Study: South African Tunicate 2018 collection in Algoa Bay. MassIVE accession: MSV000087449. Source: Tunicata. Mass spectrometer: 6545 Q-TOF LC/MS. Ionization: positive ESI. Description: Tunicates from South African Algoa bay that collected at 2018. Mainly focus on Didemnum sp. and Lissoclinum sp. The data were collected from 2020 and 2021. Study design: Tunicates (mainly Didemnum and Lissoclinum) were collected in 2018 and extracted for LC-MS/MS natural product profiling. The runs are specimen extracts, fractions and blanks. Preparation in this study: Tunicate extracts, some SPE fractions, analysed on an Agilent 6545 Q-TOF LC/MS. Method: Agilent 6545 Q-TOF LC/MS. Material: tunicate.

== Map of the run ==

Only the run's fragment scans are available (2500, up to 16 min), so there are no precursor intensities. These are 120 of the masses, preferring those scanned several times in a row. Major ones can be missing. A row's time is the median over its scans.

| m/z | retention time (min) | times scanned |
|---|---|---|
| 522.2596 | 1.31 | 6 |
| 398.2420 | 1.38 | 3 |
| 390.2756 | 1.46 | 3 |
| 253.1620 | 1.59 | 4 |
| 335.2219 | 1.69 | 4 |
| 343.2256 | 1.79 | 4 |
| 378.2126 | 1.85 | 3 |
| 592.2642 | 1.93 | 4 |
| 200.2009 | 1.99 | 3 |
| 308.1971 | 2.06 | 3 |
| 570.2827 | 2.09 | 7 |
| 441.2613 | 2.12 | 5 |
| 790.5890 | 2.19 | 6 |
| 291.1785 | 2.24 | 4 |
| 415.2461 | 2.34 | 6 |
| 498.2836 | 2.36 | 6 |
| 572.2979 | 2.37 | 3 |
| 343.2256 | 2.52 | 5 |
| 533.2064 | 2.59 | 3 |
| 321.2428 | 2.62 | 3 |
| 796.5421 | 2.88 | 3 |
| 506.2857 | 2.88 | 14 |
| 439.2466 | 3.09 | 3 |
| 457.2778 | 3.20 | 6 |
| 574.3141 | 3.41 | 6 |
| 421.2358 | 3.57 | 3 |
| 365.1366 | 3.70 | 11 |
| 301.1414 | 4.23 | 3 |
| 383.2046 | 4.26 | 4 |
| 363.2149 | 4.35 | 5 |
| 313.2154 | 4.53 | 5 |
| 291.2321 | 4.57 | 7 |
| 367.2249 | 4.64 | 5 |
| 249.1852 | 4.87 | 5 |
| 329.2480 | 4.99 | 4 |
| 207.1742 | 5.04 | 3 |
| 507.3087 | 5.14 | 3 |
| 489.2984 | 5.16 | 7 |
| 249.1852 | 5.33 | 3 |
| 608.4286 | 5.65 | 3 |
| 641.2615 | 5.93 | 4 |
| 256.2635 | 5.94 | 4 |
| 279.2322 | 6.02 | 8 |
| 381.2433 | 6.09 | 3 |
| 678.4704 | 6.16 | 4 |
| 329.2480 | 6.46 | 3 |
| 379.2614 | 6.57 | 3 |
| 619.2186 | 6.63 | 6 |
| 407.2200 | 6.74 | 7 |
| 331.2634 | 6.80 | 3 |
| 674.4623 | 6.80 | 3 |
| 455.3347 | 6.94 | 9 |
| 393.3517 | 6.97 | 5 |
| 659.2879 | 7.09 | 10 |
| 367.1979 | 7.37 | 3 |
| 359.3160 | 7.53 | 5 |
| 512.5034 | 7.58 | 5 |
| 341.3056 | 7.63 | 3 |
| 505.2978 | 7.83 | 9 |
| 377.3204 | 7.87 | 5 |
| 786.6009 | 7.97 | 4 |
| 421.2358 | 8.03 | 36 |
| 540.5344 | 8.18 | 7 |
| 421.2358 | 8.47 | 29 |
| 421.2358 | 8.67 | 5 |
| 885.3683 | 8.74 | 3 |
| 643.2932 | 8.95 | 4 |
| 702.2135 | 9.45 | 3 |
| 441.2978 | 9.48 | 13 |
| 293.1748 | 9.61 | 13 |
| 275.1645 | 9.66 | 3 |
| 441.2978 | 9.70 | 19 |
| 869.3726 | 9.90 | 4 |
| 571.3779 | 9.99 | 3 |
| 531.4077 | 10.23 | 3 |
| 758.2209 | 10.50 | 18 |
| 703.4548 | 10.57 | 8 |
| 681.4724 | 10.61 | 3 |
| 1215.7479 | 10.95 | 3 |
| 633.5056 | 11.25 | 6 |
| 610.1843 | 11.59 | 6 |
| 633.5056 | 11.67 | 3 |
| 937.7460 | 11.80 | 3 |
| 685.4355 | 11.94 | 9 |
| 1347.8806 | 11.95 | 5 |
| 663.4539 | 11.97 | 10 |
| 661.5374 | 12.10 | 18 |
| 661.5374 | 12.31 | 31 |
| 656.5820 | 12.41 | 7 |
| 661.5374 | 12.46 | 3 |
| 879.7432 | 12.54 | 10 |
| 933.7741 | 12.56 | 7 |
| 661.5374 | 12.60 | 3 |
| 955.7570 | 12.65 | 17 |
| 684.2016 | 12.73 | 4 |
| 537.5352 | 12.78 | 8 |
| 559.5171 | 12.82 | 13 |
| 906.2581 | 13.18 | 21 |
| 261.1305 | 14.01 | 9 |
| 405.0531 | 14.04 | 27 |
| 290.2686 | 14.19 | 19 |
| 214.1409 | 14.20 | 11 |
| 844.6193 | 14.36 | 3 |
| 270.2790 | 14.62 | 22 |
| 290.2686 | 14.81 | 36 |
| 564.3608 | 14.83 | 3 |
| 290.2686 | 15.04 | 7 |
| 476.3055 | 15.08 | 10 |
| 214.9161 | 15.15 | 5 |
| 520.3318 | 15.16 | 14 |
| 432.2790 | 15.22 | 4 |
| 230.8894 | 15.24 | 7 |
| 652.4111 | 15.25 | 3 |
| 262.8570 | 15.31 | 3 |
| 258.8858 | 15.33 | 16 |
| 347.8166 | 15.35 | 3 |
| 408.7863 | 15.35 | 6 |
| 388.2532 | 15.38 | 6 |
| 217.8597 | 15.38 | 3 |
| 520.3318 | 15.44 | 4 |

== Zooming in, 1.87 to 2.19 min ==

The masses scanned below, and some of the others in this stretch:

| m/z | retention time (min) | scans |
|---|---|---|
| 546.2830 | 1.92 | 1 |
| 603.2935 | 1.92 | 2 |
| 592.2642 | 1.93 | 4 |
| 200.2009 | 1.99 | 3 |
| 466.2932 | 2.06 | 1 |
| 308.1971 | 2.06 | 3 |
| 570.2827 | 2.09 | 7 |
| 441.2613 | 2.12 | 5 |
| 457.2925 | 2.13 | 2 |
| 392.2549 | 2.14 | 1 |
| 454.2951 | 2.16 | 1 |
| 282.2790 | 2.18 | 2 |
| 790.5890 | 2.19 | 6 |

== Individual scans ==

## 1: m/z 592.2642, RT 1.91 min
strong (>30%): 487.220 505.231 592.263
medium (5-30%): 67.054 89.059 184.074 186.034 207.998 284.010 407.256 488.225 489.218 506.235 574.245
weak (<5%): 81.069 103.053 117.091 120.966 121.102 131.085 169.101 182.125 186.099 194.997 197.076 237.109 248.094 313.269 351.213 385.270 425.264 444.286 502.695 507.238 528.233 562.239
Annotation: Tentative composition C28H44NNaO9P+.

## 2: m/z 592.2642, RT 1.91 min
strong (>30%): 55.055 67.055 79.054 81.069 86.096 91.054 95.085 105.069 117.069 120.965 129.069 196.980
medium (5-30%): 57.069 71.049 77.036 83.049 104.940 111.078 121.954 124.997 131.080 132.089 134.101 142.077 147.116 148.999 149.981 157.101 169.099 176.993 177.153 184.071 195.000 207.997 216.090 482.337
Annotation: A weak lead: LPS 22:6, C28H44NO9P, [M+Na]+. Another ion of the same compound would help confirm this. Confidence 0.53.
Annotated peaks:
  55.055 = C4H7+
  67.055 = C5H7+
  71.049 = C4H7O+
  79.054 = C6H7+
  81.069 = C6H9+
  83.049 = C5H7O+
  86.096 = C5H12N+
  91.054 = C7H7+
  95.085 = C7H11+
  111.078 = C5H12NaO+
  117.069 = C9H9+
  129.069 = C10H9+
  142.077 = C11H10+•
  147.116 = C11H15+
  157.101 = C12H13+
  176.993 = C3H7NaO5P+

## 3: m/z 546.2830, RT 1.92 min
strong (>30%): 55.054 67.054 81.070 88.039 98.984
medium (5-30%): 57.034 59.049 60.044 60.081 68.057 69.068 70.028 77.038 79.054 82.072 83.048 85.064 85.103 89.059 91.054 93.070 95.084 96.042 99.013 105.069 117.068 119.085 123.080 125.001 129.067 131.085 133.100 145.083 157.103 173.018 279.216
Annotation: Tentative composition C26H45NO9P+. Confidence 0.59.
Annotated peaks:
  55.054 = C4H7+
  57.034 = C3H5O+
  59.049 = C3H7O+
  60.044 = C2H6NO+
  60.081 = C3H10N+
  67.054 = C5H7+
  70.028 = C3H4NO+
  79.054 = C6H7+
  81.070 = C6H9+
  83.048 = C5H7O+
  88.039 = C3H6NO2+
  89.059 = C4H9O2+
  91.054 = C7H7+
  93.070 = C7H9+
  98.984 = H4O4P+
  105.069 = C8H9+
  119.085 = C9H11+
  123.080 = C8H11O+
  131.085 = C10H11+
  133.100 = C10H13+
  279.216 = C14H31O5+

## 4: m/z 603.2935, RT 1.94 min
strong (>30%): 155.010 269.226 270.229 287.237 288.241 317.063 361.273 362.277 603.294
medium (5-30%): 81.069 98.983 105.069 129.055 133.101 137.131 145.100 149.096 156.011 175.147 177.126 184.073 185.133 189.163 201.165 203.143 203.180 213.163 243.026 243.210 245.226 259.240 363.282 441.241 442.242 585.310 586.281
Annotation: Tentative composition C29H48O11P+. Confidence 0.73.
Annotated peaks:
  81.069 = C6H9+
  105.069 = C8H9+
  129.055 = C6H9O3+
  133.101 = C10H13+
  145.100 = C11H13+
  149.096 = C10H13O+
  155.010 = C3H8O5P+
  175.147 = C13H19+
  185.133 = C14H17+
  189.163 = C14H21+
  203.143 = C14H19O+
  203.180 = C15H23+
  213.163 = C16H21+
  243.026 = C6H12O8P+
  243.210 = C18H27+
  245.226 = C18H29+
  259.240 = C19H31+
  269.226 = C20H29+
  287.237 = C20H31O+
  317.063 = C9H18O10P+
  361.273 = C23H37O3+
  441.241 = C23H38O6P+
  603.294 = precursor

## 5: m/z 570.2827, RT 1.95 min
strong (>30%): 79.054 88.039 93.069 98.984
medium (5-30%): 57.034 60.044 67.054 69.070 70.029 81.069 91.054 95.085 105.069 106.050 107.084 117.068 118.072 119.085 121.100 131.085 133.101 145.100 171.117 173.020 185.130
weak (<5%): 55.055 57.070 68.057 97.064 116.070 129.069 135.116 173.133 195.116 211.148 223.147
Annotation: A weak lead: LPS 22:6, C28H44NO9P, [M+H]+. Confidence 0.57.
Annotated peaks:
  57.034 = C3H5O+
  57.070 = C4H9+
  60.044 = C2H6NO+
  67.054 = C5H7+
  69.070 = C5H9+
  70.029 = C3H4NO+
  79.054 = C6H7+
  81.069 = C6H9+
  88.039 = C3H6NO2+
  91.054 = C7H7+
  93.069 = C7H9+
  95.085 = C7H11+
  97.064 = C6H9O+
  98.984 = H4O4P+
  105.069 = C8H9+
  106.050 = C3H8NO3+
  119.085 = C9H11+
  121.100 = C9H13+
  131.085 = C10H11+
  133.101 = C10H13+
  135.116 = C10H15+
  145.100 = C11H13+
  171.117 = C13H15+
  173.020 = C3H10O6P+
  195.116 = C15H15+
  211.148 = C16H19+

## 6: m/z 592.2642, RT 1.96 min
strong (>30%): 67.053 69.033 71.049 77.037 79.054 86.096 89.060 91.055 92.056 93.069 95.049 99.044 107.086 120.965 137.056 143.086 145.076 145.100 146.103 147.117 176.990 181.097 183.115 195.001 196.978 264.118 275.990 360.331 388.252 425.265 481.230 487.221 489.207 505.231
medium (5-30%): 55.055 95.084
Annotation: Ion formula C28H44NNaO9P+; adduct and structure open. Another ion of the same compound would help confirm this. Confidence 0.98.
Annotated peaks:
  55.055 = C4H7+
  69.033 = C4H5O+
  71.049 = C4H7O+
  79.054 = C6H7+
  86.096 = C5H12N+
  89.060 = C4H9O2+
  91.055 = C7H7+
  95.049 = C6H7O+
  99.044 = C5H7O2+
  107.086 = C8H11+
  143.086 = C11H11+
  145.100 = C11H13+
  147.117 = C11H15+
  505.231 = C25H39NaO7P+ (C3H5NO2 lost)

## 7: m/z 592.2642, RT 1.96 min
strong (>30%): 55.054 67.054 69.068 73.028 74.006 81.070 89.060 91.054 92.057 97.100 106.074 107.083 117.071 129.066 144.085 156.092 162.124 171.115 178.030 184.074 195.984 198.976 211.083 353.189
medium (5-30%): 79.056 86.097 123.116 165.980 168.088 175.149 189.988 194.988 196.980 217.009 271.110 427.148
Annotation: A weak lead: LPS 22:6, C28H44NO9P, [M+Na]+. Another ion of the same compound would help confirm this. Confidence 0.56.
Annotated peaks:
  55.054 = C4H7+
  67.054 = C5H7+
  73.028 = C3H5O2+
  81.070 = C6H9+
  86.097 = C5H12N+
  89.060 = C4H9O2+
  91.054 = C7H7+
  97.100 = C7H13+
  123.116 = C9H15+
  162.124 = C9H17NNa+
  189.988 = C3H6NNaO5P+
  195.984 = C5H3NNaO6+
  198.976 = C5H5NaO5P+
  427.148 = C18H29NaO8P+

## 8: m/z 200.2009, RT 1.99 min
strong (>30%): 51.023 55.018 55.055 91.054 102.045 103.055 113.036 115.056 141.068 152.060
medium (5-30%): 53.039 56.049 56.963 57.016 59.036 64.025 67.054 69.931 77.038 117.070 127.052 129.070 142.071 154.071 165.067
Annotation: Tentative composition C12H26NO+.

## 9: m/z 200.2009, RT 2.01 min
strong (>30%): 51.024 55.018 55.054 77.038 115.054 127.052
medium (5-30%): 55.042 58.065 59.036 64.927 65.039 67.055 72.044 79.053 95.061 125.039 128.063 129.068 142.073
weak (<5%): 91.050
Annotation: Likely formula C12H25NO ([M+H]+, ion C12H26NO+). Confidence 0.91.
Chance of each structure for C12H25NO [M+H]+:
  Dodecanamide, CCCCCCCCCCCC(N)=O: 0.11
  other: 0.89
Annotated peaks:
  51.024 = C4H3+
  55.018 = C3H3O+
  55.054 = C4H7+
  58.065 = C3H8N+
  65.039 = C5H5+
  67.055 = C5H7+
  72.044 = C3H6NO+

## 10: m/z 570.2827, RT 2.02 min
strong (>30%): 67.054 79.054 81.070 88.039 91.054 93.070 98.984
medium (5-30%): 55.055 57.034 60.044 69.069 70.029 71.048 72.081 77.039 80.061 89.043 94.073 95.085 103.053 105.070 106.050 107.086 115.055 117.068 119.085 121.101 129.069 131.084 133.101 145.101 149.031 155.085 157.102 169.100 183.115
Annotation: A weak lead: LPS 22:6, C28H44NO9P, [M+H]+. Confidence 0.50.
Annotated peaks:
  55.055 = C4H7+
  57.034 = C3H5O+
  60.044 = C2H6NO+
  67.054 = C5H7+
  69.069 = C5H9+
  70.029 = C3H4NO+
  72.081 = C4H10N+
  77.039 = C6H5+
  79.054 = C6H7+
  81.070 = C6H9+
  88.039 = C3H6NO2+
  91.054 = C7H7+
  93.070 = C7H9+
  95.085 = C7H11+
  98.984 = H4O4P+
  103.053 = C8H7+
  105.070 = C8H9+
  106.050 = C3H8NO3+
  107.086 = C8H11+
  115.055 = C9H7+
  119.085 = C9H11+
  121.101 = C9H13+
  129.069 = C10H9+
  133.101 = C10H13+
  145.101 = C11H13+
  155.085 = C12H11+
  157.102 = C12H13+
  169.100 = C13H13+
  183.115 = C7H20O3P+

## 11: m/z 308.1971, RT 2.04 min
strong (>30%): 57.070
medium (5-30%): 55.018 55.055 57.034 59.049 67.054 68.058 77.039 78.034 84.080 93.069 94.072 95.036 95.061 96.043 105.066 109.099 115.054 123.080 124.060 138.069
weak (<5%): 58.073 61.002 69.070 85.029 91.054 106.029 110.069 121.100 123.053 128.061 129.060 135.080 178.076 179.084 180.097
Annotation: Likely formula C16H25N3O3 ([M+H]+, ion C16H26N3O3+). This scan alone may not settle the call. Confidence 0.72.
Annotated peaks:
  55.018 = C3H3O+
  55.055 = C4H7+
  57.034 = C3H5O+
  57.070 = C4H9+
  59.049 = C3H7O+
  67.054 = C5H7+
  69.070 = C5H9+
  77.039 = C6H5+
  78.034 = C5H4N+
  84.080 = C5H10N+
  95.061 = C5H7N2+
  105.066 = C3H9N2O2+
  115.054 = C9H7+
  123.080 = C8H11O+

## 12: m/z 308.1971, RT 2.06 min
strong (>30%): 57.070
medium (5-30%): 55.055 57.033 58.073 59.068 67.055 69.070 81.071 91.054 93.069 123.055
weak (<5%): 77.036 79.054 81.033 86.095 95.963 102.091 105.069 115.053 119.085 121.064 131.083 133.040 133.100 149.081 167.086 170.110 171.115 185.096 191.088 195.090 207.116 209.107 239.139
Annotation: Tentative composition C16H26N3O3+. Confidence 0.59.
Annotated peaks:
  55.055 = C4H7+
  57.033 = C3H5O+
  57.070 = C4H9+
  67.055 = C5H7+
  69.070 = C5H9+
  91.054 = C7H7+
  93.069 = C7H9+
  123.055 = C6H7N2O+
  239.139 = C12H19N2O3+ (C4H7N lost)

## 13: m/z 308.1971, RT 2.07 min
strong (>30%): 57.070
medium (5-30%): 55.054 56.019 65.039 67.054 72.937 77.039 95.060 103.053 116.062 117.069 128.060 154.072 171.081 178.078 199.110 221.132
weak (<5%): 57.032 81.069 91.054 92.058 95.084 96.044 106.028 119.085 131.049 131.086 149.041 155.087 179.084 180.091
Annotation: Tentative composition C16H26N3O3+. Confidence 0.59.
Annotated peaks:
  55.054 = C4H7+
  57.070 = C4H9+
  65.039 = C5H5+
  67.054 = C5H7+
  77.039 = C6H5+
  81.069 = C6H9+
  95.060 = C5H7N2+
  117.069 = C9H9+
  119.085 = C9H11+
  131.049 = C9H7O+
  131.086 = C10H11+
  178.078 = C14H10+•

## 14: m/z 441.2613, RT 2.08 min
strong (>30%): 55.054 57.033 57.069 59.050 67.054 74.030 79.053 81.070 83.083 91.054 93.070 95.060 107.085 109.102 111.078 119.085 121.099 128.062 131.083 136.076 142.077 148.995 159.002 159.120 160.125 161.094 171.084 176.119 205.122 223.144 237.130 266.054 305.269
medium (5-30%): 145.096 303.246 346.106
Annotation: Small ions: 136.076 C8H10NO+, 119.085 C9H11+, 109.102 C8H13+, 107.085 C8H11+, 95.060 C5H7N2+, 93.070 C7H9+, 91.054 C7H7+, 81.070 C6H9+, 67.054 C5H7+, 59.050 C3H7O+, 57.069 C4H9+, 57.033 C3H5O+, 55.054 C4H7+. Possible markers: 136.076 (tyrosine immonium), 91.054 (benzyl or tropylium).

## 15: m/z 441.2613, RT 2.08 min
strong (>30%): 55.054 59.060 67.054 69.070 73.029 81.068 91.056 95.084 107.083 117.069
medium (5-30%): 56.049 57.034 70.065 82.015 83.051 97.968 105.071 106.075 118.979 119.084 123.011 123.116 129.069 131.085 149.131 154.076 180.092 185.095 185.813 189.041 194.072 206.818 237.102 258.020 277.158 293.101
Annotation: Small ions: 131.085 C10H11+, 129.069 C10H9+, 123.116 C9H15+, 73.029 C3H5O2+, 70.065 C4H8N+, 69.070 C5H9+, 67.054 C5H7+, 59.060 C2H7N2+, 57.034 C3H5O+, 56.049 C3H6N+, 55.054 C4H7+. Possible markers: 70.065 (proline immonium).

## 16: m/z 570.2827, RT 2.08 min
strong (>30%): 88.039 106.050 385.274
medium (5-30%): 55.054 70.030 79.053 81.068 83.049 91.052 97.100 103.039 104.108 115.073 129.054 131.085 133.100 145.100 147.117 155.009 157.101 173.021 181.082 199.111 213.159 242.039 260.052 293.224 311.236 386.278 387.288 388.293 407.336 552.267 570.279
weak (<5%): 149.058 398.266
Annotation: A weak lead: LPS 22:6, C28H44NO9P, [M+H]+. Confidence 0.68.
Annotated peaks:
  55.054 = C4H7+
  79.053 = C6H7+
  83.049 = C5H7O+
  88.039 = C3H6NO2+
  103.039 = C4H7O3+
  106.050 = C3H8NO3+
  129.054 = C6H9O3+
  131.085 = C10H11+
  145.100 = C11H13+
  147.117 = C11H15+
  157.101 = C12H13+
  173.021 = C3H10O6P+
  199.111 = C14H15O+
  260.052 = C6H15NO8P+
  293.224 = C15H34O3P+
  311.236 = C22H31O+
  385.274 = C25H37O3+
  387.288 = C25H39O3+
  570.279 = precursor

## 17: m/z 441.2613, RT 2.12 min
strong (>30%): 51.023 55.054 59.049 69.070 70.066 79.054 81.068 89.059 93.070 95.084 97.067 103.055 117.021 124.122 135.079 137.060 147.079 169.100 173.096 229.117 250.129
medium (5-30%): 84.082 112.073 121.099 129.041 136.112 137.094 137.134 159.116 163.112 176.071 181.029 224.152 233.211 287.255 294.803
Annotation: Small ions: 169.100 C13H13+, 163.112 C11H15O+, 159.116 C12H15+, 137.060 C8H9O2+, 136.112 C9H14N+, 103.055 C8H7+, 93.070 C7H9+, 89.059 C4H9O2+, 79.054 C6H7+, 70.066 C4H8N+, 69.070 C5H9+, 59.049 C3H7O+, 55.054 C4H7+, 51.023 C4H3+. Possible markers: 89.059 (polyethylene glycol unit), 70.066 (proline immonium).

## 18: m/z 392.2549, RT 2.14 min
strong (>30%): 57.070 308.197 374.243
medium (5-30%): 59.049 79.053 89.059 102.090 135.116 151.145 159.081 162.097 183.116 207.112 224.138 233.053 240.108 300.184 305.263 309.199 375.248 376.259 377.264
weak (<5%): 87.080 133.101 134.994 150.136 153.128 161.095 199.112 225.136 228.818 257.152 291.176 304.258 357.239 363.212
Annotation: Likely formula C21H33N3O4 ([M+H]+, ion C21H34N3O4+). Confidence 0.79.
Annotated peaks:
  57.070 = C4H9+
  59.049 = C3H7O+
  79.053 = C6H7+
  133.101 = C10H13+
  153.128 = C10H17O+
  159.081 = C11H11O+
  183.116 = C14H15+
  207.112 = C11H15N2O2+
  224.138 = C11H18N3O2+
  308.197 = C16H26N3O3+ (C5H8O lost)
  374.243 = C21H32N3O3+ (H2O lost)

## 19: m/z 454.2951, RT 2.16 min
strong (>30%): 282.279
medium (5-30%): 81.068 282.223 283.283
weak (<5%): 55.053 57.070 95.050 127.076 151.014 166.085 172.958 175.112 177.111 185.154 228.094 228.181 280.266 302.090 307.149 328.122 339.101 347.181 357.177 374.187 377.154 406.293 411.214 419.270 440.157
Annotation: Tentative composition C21H45NO7P+. This scan alone may not settle the call. Confidence 0.66.
Annotated peaks:
  282.279 = C18H36NO+

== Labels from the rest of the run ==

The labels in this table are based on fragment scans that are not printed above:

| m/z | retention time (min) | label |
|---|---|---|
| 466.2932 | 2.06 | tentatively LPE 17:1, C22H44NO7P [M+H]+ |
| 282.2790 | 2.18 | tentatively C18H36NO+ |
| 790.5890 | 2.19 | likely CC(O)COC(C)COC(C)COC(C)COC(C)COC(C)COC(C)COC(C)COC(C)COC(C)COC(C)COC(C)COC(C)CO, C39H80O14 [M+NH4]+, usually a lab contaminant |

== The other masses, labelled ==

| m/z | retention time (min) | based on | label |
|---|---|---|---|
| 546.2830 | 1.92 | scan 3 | tentatively C26H45NO9P+ |
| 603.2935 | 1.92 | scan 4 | tentatively C29H48O11P+ |
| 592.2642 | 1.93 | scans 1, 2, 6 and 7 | tentatively LPS 22:6, C28H44NO9P [M+Na]+ |
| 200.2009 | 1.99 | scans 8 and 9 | probably C12H25NO [M+H]+ |
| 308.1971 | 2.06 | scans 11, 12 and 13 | probably C16H25N3O3 [M+H]+ |
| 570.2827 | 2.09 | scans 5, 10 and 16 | tentatively LPS 22:6, C28H44NO9P [M+H]+ |
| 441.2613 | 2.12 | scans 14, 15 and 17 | not assigned |
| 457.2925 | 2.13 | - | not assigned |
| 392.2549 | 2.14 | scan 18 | probably C21H33N3O4 [M+H]+ |
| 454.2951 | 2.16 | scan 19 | tentatively C21H45NO7P+ |